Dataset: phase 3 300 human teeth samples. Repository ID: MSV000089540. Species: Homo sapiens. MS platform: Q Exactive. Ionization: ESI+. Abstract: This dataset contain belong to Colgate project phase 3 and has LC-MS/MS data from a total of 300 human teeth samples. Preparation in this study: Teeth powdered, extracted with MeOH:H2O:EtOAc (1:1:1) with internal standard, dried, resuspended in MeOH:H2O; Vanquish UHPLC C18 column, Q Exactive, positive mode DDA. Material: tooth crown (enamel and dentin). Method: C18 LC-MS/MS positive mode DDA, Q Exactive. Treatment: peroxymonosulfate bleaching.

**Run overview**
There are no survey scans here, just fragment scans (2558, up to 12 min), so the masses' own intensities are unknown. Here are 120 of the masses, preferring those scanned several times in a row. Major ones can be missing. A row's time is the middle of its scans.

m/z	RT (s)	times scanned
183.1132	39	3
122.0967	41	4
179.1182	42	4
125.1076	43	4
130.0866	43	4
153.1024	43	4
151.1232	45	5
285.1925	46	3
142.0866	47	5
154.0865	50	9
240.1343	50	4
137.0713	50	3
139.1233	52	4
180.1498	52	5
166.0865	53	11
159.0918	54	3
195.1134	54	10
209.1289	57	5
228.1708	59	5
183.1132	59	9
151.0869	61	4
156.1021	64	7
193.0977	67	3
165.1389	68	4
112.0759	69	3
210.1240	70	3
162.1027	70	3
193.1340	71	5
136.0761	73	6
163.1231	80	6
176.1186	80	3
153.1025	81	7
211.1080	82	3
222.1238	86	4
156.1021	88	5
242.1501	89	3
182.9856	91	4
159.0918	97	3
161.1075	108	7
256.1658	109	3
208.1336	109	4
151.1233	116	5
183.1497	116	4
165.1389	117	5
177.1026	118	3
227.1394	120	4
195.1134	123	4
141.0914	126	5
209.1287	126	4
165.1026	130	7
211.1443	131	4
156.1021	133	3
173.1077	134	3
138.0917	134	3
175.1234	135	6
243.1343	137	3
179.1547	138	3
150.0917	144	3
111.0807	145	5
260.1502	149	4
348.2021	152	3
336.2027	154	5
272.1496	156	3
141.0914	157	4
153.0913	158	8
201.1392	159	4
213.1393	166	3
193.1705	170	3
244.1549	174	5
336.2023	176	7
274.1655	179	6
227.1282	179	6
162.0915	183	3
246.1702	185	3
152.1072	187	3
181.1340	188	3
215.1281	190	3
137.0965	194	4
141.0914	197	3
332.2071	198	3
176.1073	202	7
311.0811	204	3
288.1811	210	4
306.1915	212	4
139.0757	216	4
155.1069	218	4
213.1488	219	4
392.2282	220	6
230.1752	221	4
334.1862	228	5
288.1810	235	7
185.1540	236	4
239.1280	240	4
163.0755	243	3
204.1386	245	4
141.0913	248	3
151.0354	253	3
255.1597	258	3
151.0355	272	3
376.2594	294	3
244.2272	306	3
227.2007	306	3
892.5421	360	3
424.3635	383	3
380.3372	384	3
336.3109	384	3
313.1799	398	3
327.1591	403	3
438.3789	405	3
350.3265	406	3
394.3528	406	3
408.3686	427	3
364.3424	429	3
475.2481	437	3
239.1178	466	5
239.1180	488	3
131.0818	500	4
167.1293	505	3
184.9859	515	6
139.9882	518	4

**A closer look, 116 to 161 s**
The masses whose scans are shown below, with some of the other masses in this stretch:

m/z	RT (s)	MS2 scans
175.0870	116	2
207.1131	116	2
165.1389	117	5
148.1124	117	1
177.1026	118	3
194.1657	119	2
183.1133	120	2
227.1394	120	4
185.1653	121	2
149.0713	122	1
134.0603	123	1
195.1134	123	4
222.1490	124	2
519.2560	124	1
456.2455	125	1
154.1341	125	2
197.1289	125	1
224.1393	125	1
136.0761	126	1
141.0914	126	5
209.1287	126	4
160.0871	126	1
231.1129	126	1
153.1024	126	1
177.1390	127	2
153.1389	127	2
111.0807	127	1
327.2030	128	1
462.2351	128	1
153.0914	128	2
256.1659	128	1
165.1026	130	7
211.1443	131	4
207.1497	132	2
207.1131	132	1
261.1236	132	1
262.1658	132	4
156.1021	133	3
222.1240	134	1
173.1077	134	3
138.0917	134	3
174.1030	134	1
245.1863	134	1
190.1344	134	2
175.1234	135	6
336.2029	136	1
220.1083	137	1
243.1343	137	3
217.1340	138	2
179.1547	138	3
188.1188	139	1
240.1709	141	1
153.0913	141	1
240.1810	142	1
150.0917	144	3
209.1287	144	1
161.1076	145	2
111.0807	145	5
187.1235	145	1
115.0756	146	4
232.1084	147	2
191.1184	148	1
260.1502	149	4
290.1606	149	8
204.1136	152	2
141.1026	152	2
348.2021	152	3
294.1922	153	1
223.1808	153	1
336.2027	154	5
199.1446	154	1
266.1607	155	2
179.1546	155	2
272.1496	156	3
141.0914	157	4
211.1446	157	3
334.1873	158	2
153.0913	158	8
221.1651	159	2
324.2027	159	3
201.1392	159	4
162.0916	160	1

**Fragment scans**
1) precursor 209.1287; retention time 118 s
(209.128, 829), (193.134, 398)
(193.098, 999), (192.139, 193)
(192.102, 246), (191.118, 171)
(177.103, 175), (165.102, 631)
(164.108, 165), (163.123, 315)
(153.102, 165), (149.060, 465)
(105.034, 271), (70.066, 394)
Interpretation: The ion is C11H17N2O2+. (p = 0.97).
Peak formulas, by exact mass:
  70.066 C4H8N+
  105.034 C7H5O+
  149.060 C9H9O2+ (C2H8N2 lost)
  153.102 C8H13N2O+ (C3H4O lost)
  163.123 C10H15N2+ (CH2O2 lost)
  164.108 C10H14NO+ (CH3NO lost)
  165.102 C9H13N2O+ (C2H4O lost)
  177.103 C10H13N2O+ (CH4O lost)
  191.118 C11H15N2O+ (H2O lost)
  192.102 C11H14NO2+ (NH3 lost)
  193.098 C10H13N2O2+ (CH4 lost)
  209.128 C11H17N2O2+ precursor

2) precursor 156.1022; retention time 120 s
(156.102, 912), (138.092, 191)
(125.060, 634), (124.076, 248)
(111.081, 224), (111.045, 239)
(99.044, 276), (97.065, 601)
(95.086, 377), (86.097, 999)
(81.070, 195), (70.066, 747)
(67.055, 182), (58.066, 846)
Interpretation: The ion is C8H14NO2+. (p = 1.00).
Peak formulas, by exact mass:
  58.066 C3H8N+ (C5H6O2 lost)
  67.055 C5H7+ (C3H7NO2 lost)
  70.066 C4H8N+ (C4H6O2 lost)
  81.070 C6H9+ (C2H5NO2 lost)
  86.097 C5H12N+ (C3H2O2 lost)
  95.086 C7H11+ (CH3NO2 lost)
  97.065 C6H9O+ (C2H5NO lost)
  99.044 C5H7O2+ (C3H7N lost)
  111.045 C6H7O2+ (C2H7N lost)
  111.081 C7H11O+ (CH3NO lost)
  124.076 C7H10NO+ (CH4O lost)
  125.060 C7H9O2+ (CH5N lost)
  138.092 C8H12NO+ (H2O lost)
  156.102 C8H14NO2+ precursor

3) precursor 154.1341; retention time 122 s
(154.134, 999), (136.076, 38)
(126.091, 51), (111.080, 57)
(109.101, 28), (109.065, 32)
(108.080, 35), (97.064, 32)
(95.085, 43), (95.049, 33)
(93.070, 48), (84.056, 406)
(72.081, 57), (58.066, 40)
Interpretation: C8H16N3+; most likely C8H15N3 as [M+H]+. No structure assigned. (p = 0.75).
Peak formulas, by exact mass:
  58.066 C3H8N+ (C5H8N2 lost)
  72.081 C4H10N+ (C4H6N2 lost)
  84.056 C3H6N3+ (C5H10 lost)
  93.070 C7H9+ (CH7N3 lost)
  95.085 C7H11+ (CH5N3 lost)
  108.080 C7H10N+ (CH6N2 lost)
  154.134 C8H16N3+ precursor

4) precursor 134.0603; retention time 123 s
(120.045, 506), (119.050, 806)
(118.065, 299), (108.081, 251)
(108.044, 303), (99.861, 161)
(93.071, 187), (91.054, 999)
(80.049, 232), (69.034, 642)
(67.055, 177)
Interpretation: The ion is C8H8NO+. (p = 0.96).
Peak formulas, by exact mass:
  67.055 C5H7+ (C3HNO lost)
  69.034 C4H5O+ (C4H3N lost)
  80.049 C5H6N+ (C3H2O lost)
  91.054 C7H7+ (HNCO lost)
  108.044 C6H6NO+ (C2H2 lost)
  120.045 C7H6NO+ (CH2 lost)

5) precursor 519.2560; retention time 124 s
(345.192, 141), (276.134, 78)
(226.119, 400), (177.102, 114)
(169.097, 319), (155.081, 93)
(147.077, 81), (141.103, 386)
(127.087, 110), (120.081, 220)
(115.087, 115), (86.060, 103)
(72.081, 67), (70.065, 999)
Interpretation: Ion formula probably C24H35N6O7+. (p = 0.56).
Peak formulas, by exact mass:
  70.065 C4H8N+
  72.081 C4H10N+
  86.060 C4H8NO+
  115.087 C5H11N2O+
  120.081 C8H10N+
  127.087 C6H11N2O+
  141.103 C7H13N2O+
  147.077 C5H11N2O3+
  155.081 C7H11N2O2+
  169.097 C8H13N2O2+
  177.102 C10H13N2O+
  226.119 C10H16N3O3+
  276.134 C14H18N3O3+

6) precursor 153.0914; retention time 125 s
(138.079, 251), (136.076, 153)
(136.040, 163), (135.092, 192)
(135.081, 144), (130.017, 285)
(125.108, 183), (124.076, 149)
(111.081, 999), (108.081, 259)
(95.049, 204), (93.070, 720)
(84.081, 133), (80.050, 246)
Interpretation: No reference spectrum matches. Formula: undetermined. Neutral losses: H2O to 135.081, C2H2O to 111.081, C2H4O2 to 93.070. Low-mass fragments fit 135.081 C9H11O+, 124.076 C7H10NO+, 111.081 C7H11O+, 108.081 C7H10N+, 95.049 C6H7O+, 93.070 C7H9+, 84.081 C5H10N+, 80.050 C5H6N+.

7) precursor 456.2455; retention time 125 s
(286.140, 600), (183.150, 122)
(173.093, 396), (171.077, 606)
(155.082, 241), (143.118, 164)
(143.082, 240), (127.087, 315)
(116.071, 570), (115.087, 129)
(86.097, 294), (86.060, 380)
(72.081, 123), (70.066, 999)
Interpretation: C20H34N5O7+; most likely C20H33N5O7 as [M+H]+. No structure assigned. (p = 0.88).
Peak formulas, by exact mass:
  70.066 C4H8N+
  72.081 C4H10N+
  86.060 C4H8NO+
  86.097 C5H12N+
  115.087 C5H11N2O+
  116.071 C5H10NO2+
  127.087 C6H11N2O+
  143.082 C6H11N2O2+
  143.118 C7H15N2O+
  155.082 C7H11N2O2+
  171.077 C7H11N2O3+
  173.093 C7H13N2O3+
  183.150 C10H19N2O+
  286.140 C12H20N3O5+

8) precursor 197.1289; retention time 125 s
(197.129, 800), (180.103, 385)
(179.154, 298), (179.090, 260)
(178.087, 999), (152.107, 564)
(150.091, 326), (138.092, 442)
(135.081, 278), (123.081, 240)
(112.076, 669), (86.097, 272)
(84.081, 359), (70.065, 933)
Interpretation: Ion formula probably C10H17N2O2+. (p = 0.80).
Peak formulas, by exact mass:
  70.065 C4H8N+
  84.081 C5H10N+
  86.097 C5H12N+
  112.076 C6H10NO+ (C4H7NO lost)
  135.081 C9H11O+ (CH6N2O lost)
  138.092 C8H12NO+ (C2H5NO lost)
  150.091 C9H12NO+ (CH5NO lost)
  152.107 C9H14NO+ (CH3NO lost)
  180.103 C10H14NO2+ (NH3 lost)
  197.129 C10H17N2O2+ precursor

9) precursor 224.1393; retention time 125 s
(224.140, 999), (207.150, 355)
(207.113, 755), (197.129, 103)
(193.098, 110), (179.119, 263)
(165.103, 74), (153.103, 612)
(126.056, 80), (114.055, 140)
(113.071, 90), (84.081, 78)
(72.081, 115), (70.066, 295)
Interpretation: C11H18N3O2+; most likely C11H17N3O2 as [M+H]+. No structure assigned. (p = 0.84).
Peak formulas, by exact mass:
  70.066 C4H8N+
  72.081 C4H10N+
  84.081 C5H10N+
  113.071 C5H9N2O+
  114.055 C5H8NO2+
  126.056 C6H8NO2+ (C5H10N2 lost)
  153.103 C8H13N2O+ (C3H5NO lost)
  165.103 C9H13N2O+ (C2H5NO lost)
  179.119 C10H15N2O+ (CH3NO lost)
  193.098 C10H13N2O2+ (CH5N lost)
  197.129 C10H17N2O2+ (HCN lost)
  207.113 C11H15N2O2+ (NH3 lost)
  224.140 C11H18N3O2+ precursor

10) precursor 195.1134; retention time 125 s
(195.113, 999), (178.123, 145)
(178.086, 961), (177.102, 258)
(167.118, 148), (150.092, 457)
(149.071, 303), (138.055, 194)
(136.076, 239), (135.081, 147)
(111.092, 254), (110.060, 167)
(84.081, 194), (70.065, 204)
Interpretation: The ion is C10H15N2O2+. (p = 0.98).
Peak formulas, by exact mass:
  70.065 C4H8N+
  84.081 C5H10N+
  110.060 C6H8NO+ (C4H7NO lost)
  111.092 C6H11N2+ (C4H4O2 lost)
  135.081 C9H11O+ (CH4N2O lost)
  136.076 C8H10NO+ (C2H5NO lost)
  138.055 C7H8NO2+ (C3H7N lost)
  149.071 C8H9N2O+ (C2H6O lost)
  150.092 C9H12NO+ (CH3NO lost)
  167.118 C9H15N2O+ (CO lost)
  177.102 C10H13N2O+ (H2O lost)
  178.086 C10H12NO2+ (NH3 lost)
  195.113 C10H15N2O2+ precursor

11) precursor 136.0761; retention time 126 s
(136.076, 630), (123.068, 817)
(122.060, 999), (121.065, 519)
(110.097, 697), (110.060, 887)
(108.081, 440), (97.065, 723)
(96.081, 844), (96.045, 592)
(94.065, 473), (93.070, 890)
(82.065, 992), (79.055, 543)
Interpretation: The ion is C8H10NO+. (p = 0.93).
Peak formulas, by exact mass:
  79.055 C6H7+ (C2H3NO lost)
  82.065 C5H8N+ (C3H2O lost)
  93.070 C7H9+ (HNCO lost)
  94.065 C6H8N+ (C2H2O lost)
  96.045 C5H6NO+ (C3H4 lost)
  97.065 C6H9O+ (C2HN lost)
  108.081 C7H10N+ (CO lost)
  110.060 C6H8NO+ (C2H2 lost)
  122.060 C7H8NO+ (CH2 lost)
  136.076 C8H10NO+ precursor

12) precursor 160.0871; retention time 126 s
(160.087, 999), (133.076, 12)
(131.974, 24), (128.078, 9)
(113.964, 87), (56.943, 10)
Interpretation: Likely inorganic or metal-containing ion. This scan alone may not settle the call. (p = 0.78)

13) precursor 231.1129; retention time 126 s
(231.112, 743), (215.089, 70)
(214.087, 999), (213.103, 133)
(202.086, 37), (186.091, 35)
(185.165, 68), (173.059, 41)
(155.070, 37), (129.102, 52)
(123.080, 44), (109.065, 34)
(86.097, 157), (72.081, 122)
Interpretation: C13H15N2O2+; most likely C13H14N2O2 as [M+H]+. No structure assigned. (p = 0.94).
Peak formulas, by exact mass:
  72.081 C4H10N+
  213.103 C13H13N2O+ (H2O lost)
  214.087 C13H12NO2+ (NH3 lost)
  231.112 C13H15N2O2+ precursor

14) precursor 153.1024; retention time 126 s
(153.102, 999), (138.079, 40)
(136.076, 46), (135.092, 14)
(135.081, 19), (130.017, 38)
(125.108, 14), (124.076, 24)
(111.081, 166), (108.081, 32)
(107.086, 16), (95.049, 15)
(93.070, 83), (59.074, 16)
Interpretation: The ion is C8H13N2O+. (p = 0.97).
Peak formulas, by exact mass:
  93.070 C7H9+ (CH4N2O lost)
  95.049 C6H7O+ (C2H6N2 lost)
  108.081 C7H10N+ (CH3NO lost)
  111.081 C7H11O+ (CH2N2 lost)
  124.076 C7H10NO+ (CH3N lost)
  125.108 C7H13N2+ (CO lost)
  135.092 C8H11N2+ (H2O lost)
  136.076 C8H10NO+ (NH3 lost)
  138.079 C7H10N2O+•
  153.102 C8H13N2O+ precursor

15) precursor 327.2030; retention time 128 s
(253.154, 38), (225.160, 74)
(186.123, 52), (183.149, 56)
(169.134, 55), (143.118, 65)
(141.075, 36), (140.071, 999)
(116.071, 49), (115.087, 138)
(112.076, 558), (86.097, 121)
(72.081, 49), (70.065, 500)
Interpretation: C15H27N4O4+; most likely C15H26N4O4 as [M+H]+. No structure assigned. (p = 0.99).
Peak formulas, by exact mass:
  70.065 C4H8N+
  72.081 C4H10N+
  86.097 C5H12N+
  112.076 C6H10NO+
  115.087 C5H11N2O+
  116.071 C5H10NO2+
  140.071 C7H10NO2+
  143.118 C7H15N2O+
  169.134 C9H17N2O+
  183.149 C10H19N2O+
  186.123 C8H16N3O2+
  225.160 C12H21N2O2+

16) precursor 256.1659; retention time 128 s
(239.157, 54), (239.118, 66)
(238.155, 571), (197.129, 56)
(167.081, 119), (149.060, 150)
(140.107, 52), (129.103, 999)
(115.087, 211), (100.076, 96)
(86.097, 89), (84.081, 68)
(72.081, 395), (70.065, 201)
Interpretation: C12H22N3O3+; most likely C12H21N3O3 as [M+H]+. No structure assigned. (p = 0.86).
Peak formulas, by exact mass:
  70.065 C4H8N+
  72.081 C4H10N+
  84.081 C5H10N+
  86.097 C5H12N+
  100.076 C5H10NO+
  115.087 C5H11N2O+
  129.103 C6H13N2O+
  140.107 C8H14NO+
  149.060 C9H9O2+
  167.081 C8H11N2O2+ (C4H11NO lost)
  197.129 C10H17N2O2+ (C2H5NO lost)
  238.155 C12H20N3O2+ (H2O lost)

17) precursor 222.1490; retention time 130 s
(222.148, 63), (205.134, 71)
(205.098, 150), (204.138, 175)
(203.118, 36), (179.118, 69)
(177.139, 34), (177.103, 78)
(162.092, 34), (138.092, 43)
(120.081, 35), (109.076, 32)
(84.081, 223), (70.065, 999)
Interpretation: The ion is C13H20NO2+. (p = 0.99).
Peak formulas, by exact mass:
  70.065 C4H8N+
  84.081 C5H10N+
  138.092 C8H12NO+ (C5H8O lost)
  204.138 C13H18NO+ (H2O lost)
  222.148 C13H20NO2+ precursor

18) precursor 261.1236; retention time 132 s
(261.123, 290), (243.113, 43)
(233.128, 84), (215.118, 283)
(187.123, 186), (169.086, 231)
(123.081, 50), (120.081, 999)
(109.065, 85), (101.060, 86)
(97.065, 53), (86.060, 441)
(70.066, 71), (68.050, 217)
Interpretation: The ion is C14H17N2O3+. (p = 1.00).
Peak formulas, by exact mass:
  68.050 C4H6N+
  70.066 C4H8N+
  86.060 C4H8NO+
  97.065 C6H9O+
  101.060 C5H9O2+
  109.065 C7H9O+
  120.081 C8H10N+
  169.086 C9H13O3+ (C5H4N2 lost)
  187.123 C12H15N2+ (C2H2O3 lost)
  215.118 C13H15N2O+ (CH2O2 lost)
  243.113 C14H15N2O2+ (H2O lost)
  261.123 C14H17N2O3+ precursor

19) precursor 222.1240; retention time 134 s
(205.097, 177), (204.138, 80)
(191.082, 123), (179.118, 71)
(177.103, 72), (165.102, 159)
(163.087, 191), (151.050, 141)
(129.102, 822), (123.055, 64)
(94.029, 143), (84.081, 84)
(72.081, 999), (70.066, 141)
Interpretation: The ion is C11H16N3O2+. (p = 0.96).
Peak formulas, by exact mass:
  70.066 C4H8N+
  72.081 C4H10N+
  84.081 C5H10N+
  94.029 C5H4NO+
  123.055 C6H7N2O+ (C5H9NO lost)
  129.102 C6H13N2O+ (C5H3NO lost)
  151.050 C7H7N2O2+ (C4H9N lost)
  163.087 C9H11N2O+ (C2H5NO lost)
  165.102 C9H13N2O+ (C2H3NO lost)
  177.103 C10H13N2O+ (CH3NO lost)
  179.118 C10H15N2O+ (HNCO lost)
  191.082 C10H11N2O2+ (CH5N lost)
  205.097 C11H13N2O2+ (NH3 lost)

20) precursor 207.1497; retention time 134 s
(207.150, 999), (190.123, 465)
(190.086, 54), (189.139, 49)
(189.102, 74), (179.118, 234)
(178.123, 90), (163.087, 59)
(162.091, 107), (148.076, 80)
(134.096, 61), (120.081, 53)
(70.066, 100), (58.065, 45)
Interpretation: The ion is C12H19N2O+. (p = 0.91).
Peak formulas, by exact mass:
  58.065 C3H8N+
  70.066 C4H8N+
  120.081 C8H10N+ (C4H9NO lost)
  134.096 C9H12N+ (C3H7NO lost)
  148.076 C9H10NO+ (C3H9N lost)
  162.091 C10H12NO+ (C2H7N lost)
  163.087 C9H11N2O+ (C3H8 lost)
  178.123 C11H16NO+ (CH3N lost)
  179.118 C10H15N2O+ (C2H4 lost)
  189.139 C12H17N2+ (H2O lost)
  190.123 C12H16NO+ (NH3 lost)
  207.150 C12H19N2O+ precursor

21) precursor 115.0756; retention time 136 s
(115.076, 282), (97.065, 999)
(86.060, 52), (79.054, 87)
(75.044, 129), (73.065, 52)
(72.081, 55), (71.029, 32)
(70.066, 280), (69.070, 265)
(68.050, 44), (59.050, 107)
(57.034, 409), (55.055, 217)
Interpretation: Precursor ion composition C6H11O2+; no structure assigned.
Peak formulas, by exact mass:
  55.055 C4H7+ (C2H4O2 lost)
  57.034 C3H5O+ (C3H6O lost)
  59.050 C3H7O+ (C3H4O lost)
  69.070 C5H9+ (CH2O2 lost)
  73.065 C4H9O+ (C2H2O lost)
  75.044 C3H7O2+ (C3H4 lost)
  79.054 C6H7+ (2 H2O lost)
  97.065 C6H9O+ (H2O lost)
  115.076 C6H11O2+ precursor

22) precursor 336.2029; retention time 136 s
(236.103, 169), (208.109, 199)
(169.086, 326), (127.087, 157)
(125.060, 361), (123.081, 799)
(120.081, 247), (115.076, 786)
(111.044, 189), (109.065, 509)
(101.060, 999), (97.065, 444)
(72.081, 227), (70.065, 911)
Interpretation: The ion is C15H30NO7+. (p = 0.91).
Peak formulas, by exact mass:
  97.065 C6H9O+
  101.060 C5H9O2+
  109.065 C7H9O+
  111.044 C6H7O2+
  115.076 C6H11O2+
  125.060 C7H9O2+
  169.086 C9H13O3+

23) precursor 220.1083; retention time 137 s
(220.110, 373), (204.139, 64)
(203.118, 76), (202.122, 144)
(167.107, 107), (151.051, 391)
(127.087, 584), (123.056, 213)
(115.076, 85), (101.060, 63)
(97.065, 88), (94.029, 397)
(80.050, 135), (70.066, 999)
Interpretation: C11H14N3O2+; most likely C11H13N3O2 as [M+H]+. No structure assigned. (p = 0.85). Likely class: Carboxylic acids and derivatives.
Peak formulas, by exact mass:
  70.066 C4H8N+
  80.050 C5H6N+
  94.029 C5H4NO+
  97.065 C6H9O+
  101.060 C5H9O2+
  115.076 C6H11O2+
  123.056 C6H7N2O+ (C5H7NO lost)
  127.087 C6H11N2O+ (C5H3NO lost)
  151.051 C7H7N2O2+ (C4H7N lost)
  220.110 C11H14N3O2+ precursor
Ranked candidates for C11H13N3O2 [M+H]+:
  O=C(c1ccc[nH]1)N1CC(=O)N(C2CC2)C1 (in silico): 0.13
  something else: 0.87

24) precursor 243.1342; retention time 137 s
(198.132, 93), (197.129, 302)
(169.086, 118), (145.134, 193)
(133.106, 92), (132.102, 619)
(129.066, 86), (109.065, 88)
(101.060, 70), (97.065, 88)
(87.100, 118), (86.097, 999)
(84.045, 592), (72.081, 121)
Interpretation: C11H19N2O4+; most likely C11H18N2O4 as [M+H]+. No structure assigned. (p = 0.88).
Peak formulas, by exact mass:
  72.081 C4H10N+
  84.045 C4H6NO+
  86.097 C5H12N+
  97.065 C6H9O+
  101.060 C5H9O2+
  109.065 C7H9O+
  129.066 C5H9N2O2+
  132.102 C6H14NO2+
  145.134 C7H17N2O+ (C4H2O3 lost)
  169.086 C9H13O3+ (C2H6N2O lost)
  197.129 C10H17N2O2+ (CH2O2 lost)
Ranked candidates for C11H18N2O4 [M+H]+:
  Pyroglutamylleucine, CC(C)CC(NC(=O)C1CCC(=O)N1)C(=O)O: 0.13
  CC(C)CC1NC(=O)C(CCC(=O)O)NC1=O: 0.03
  something else: 0.84

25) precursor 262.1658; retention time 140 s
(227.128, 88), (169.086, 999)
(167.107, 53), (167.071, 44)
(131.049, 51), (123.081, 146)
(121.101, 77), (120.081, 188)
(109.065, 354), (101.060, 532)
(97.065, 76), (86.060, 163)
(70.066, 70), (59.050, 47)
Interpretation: C12H24NO5+; most likely C12H20O5 as [M+NH4]+. No structure assigned. (p = 0.95).
Peak formulas, by exact mass:
  59.050 C3H7O+
  97.065 C6H9O+
  101.060 C5H9O2+
  109.065 C7H9O+
  121.101 C9H13+
  131.049 C9H7O+
  167.071 C9H11O3+
  167.107 C10H15O2+
  169.086 C9H13O3+
  227.128 C12H19O4+ (H2O + NH3 lost)

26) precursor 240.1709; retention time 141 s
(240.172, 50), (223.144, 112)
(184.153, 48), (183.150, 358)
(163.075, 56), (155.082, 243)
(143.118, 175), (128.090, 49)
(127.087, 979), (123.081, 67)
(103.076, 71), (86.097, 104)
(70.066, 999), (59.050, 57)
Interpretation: The ion is C12H22N3O2+. (p = 0.99).
Peak formulas, by exact mass:
  59.050 C3H7O+
  70.066 C4H8N+
  86.097 C5H12N+
  103.076 C5H11O2+
  127.087 C6H11N2O+
  143.118 C7H15N2O+ (C5H7NO lost)
  155.082 C7H11N2O2+ (C5H11N lost)
  183.150 C10H19N2O+ (C2H3NO lost)
  223.144 C12H19N2O2+ (NH3 lost)
  240.172 C12H22N3O2+ precursor

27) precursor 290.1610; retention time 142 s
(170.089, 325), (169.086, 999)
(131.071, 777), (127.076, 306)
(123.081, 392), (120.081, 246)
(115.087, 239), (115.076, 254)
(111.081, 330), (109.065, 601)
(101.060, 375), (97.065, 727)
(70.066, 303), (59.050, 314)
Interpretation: The ion is C13H24NO6+. (p = 0.91).
Peak formulas, by exact mass:
  59.050 C3H7O+
  97.065 C6H9O+
  101.060 C5H9O2+
  109.065 C7H9O+
  111.081 C7H11O+
  115.076 C6H11O2+
  127.076 C7H11O2+
  131.071 C6H11O3+
  169.086 C9H13O3+

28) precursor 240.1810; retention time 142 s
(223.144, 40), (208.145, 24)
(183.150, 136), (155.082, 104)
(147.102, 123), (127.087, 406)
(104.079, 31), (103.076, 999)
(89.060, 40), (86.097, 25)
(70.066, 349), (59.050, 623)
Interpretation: The ion is C10H26NO5+. (p = 1.00).
Peak formulas, by exact mass:
  59.050 C3H7O+
  89.060 C4H9O2+
  103.076 C5H11O2+
  147.102 C7H15O3+

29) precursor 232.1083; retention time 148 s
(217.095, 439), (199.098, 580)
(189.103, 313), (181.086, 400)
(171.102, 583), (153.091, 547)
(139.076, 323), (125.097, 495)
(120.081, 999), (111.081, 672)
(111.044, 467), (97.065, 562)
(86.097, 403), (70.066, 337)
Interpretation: C12H14N3O2+; most likely C12H13N3O2 as [M+H]+. No structure assigned. This scan alone may not settle the call. (p = 0.91).
Peak formulas, by exact mass:
  70.066 C4H8N+
  97.065 C6H9O+
  111.044 C6H7O2+
  111.081 C7H11O+
  120.081 C8H10N+
  139.076 C8H11O2+ (C4H3N3 lost)
  189.103 C11H13N2O+ (HNCO lost)

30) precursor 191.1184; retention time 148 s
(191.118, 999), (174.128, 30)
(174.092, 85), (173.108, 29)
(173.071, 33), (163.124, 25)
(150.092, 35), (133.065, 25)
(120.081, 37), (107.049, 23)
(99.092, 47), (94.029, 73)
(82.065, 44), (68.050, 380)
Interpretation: The ion is C11H15N2O+. (p = 0.97).
Peak formulas, by exact mass:
  68.050 C4H6N+
  82.065 C5H8N+
  94.029 C5H4NO+ (C6H11N lost)
  99.092 C5H11N2+ (C6H4O lost)
  107.049 C7H7O+ (C4H8N2 lost)
  120.081 C8H10N+ (C3H5NO lost)
  133.065 C9H9O+ (C2H6N2 lost)
  150.092 C9H12NO+ (C2H3N lost)
  163.124 C10H15N2+ (CO lost)
  173.108 C11H13N2+ (H2O lost)
  174.092 C11H12NO+ (NH3 lost)
  191.118 C11H15N2O+ precursor

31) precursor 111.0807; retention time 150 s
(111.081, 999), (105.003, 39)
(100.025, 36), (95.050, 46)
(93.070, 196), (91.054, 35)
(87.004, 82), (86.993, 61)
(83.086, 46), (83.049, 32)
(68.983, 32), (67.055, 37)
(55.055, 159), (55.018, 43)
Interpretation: The ion is C7H11O+. (p = 1.00).
Peak formulas, by exact mass:
  55.018 C3H3O+ (C4H8 lost)
  55.055 C4H7+ (C3H4O lost)
  67.055 C5H7+ (C2H4O lost)
  83.049 C5H7O+ (C2H4 lost)
  83.086 C6H11+ (CO lost)
  93.070 C7H9+ (H2O lost)
  95.050 C6H7O+ (CH4 lost)
  111.081 C7H11O+ precursor

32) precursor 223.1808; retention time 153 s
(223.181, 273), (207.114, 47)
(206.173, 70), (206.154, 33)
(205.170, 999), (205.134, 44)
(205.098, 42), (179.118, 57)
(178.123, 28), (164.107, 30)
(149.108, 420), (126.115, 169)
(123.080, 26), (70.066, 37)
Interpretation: C13H23N2O+; most likely C13H22N2O as [M+H]+. No structure assigned. (p = 0.75).
Peak formulas, by exact mass:
  149.108 C9H13N2+ (C4H10O lost)
  179.118 C10H15N2O+ (C3H8 lost)
  205.170 C13H21N2+ (H2O lost)
  223.181 C13H23N2O+ precursor

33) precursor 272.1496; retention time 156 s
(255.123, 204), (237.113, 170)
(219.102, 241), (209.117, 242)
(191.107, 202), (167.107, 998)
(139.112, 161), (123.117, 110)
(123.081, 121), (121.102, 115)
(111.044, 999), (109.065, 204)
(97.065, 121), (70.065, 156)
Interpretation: The ion is C13H22NO5+. (p = 1.00).
Peak formulas, by exact mass:
  97.065 C6H9O+
  109.065 C7H9O+
  111.044 C6H7O2+
  121.102 C9H13+
  123.117 C9H15+
  139.112 C9H15O+
  167.107 C10H15O2+
  191.107 C12H15O2+
  209.117 C12H17O3+ (CH5NO2 lost)
  219.102 C13H15O3+ (2 H2O + NH3 lost)
  237.113 C13H17O4+ (H2O + NH3 lost)
  255.123 C13H19O5+ (NH3 lost)

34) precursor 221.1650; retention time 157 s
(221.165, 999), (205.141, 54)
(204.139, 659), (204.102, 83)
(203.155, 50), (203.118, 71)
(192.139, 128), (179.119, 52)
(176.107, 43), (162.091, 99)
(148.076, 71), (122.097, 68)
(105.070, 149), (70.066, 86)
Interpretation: C13H21N2O+; most likely C13H20N2O as [M+H]+. No structure assigned. (p = 0.87).
Peak formulas, by exact mass:
  70.066 C4H8N+
  105.070 C8H9+
  122.097 C8H12N+ (C5H9NO lost)
  148.076 C9H10NO+ (C4H11N lost)
  162.091 C10H12NO+ (C3H9N lost)
  176.107 C11H14NO+ (C2H7N lost)
  179.119 C10H15N2O+ (C3H6 lost)
  192.139 C12H18NO+ (CH3N lost)
  203.155 C13H19N2+ (H2O lost)
  204.139 C13H18NO+ (NH3 lost)
  221.165 C13H21N2O+ precursor

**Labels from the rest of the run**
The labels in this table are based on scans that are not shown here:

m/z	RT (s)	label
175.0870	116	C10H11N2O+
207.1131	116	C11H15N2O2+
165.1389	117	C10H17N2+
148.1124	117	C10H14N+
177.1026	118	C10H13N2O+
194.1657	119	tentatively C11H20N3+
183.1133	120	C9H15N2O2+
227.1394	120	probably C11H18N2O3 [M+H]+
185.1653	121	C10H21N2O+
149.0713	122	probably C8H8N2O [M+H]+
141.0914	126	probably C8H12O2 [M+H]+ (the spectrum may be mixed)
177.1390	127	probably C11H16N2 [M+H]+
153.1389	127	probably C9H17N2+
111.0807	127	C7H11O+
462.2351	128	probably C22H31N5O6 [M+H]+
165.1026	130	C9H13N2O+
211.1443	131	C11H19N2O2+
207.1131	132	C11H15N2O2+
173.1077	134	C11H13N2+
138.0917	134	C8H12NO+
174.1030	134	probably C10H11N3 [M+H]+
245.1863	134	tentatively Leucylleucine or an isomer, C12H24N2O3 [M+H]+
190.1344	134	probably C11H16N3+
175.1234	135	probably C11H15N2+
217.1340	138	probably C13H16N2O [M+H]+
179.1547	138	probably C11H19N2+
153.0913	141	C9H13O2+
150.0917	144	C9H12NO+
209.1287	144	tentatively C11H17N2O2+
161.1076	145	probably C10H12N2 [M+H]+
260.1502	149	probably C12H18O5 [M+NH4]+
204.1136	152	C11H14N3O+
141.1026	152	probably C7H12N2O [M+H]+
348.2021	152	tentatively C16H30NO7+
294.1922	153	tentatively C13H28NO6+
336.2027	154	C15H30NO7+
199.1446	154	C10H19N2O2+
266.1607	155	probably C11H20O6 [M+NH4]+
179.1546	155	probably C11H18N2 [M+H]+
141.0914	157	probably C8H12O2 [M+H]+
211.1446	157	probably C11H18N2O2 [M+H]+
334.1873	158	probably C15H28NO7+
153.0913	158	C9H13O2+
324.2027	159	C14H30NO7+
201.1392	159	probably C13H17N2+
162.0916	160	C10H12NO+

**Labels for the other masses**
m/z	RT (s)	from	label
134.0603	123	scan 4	C8H8NO+
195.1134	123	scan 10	C10H15N2O2+
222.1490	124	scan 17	C13H20NO2+
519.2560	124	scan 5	tentatively C24H35N6O7+
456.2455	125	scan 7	probably C20H33N5O7 [M+H]+
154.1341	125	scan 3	probably C8H15N3 [M+H]+
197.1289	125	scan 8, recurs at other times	tentatively C10H17N2O2+ (perhaps background, or a peak's tail)
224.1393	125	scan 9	probably C11H17N3O2 [M+H]+
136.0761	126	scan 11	C8H10NO+
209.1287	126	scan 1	C11H17N2O2+
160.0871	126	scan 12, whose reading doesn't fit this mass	unknown
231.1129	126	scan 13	probably C13H14N2O2 [M+H]+
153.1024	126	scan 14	C8H13N2O+
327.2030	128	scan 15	probably C15H26N4O4 [M+H]+
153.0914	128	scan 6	unknown
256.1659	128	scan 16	probably C12H21N3O3 [M+H]+
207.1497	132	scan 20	C12H19N2O+
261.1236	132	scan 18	C14H17N2O3+
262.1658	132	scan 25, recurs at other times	probably C12H20O5 [M+NH4]+ (perhaps background, or a peak's tail)
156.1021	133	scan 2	C8H14NO2+
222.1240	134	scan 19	C11H16N3O2+
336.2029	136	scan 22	C15H30NO7+
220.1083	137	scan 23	probably C11H13N3O2 [M+H]+
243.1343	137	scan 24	probably C11H18N2O4 [M+H]+
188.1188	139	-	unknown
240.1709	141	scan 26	C12H22N3O2+
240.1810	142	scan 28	C10H26NO5+
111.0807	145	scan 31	C7H11O+
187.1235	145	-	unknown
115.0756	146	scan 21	C6H11O2+
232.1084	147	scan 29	probably C12H13N3O2 [M+H]+
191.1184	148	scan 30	C11H15N2O+
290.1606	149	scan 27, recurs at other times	C13H24NO6+ (perhaps background, or a peak's tail)
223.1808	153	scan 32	probably C13H22N2O [M+H]+
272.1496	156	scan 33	C13H22NO5+
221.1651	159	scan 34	probably C13H20N2O [M+H]+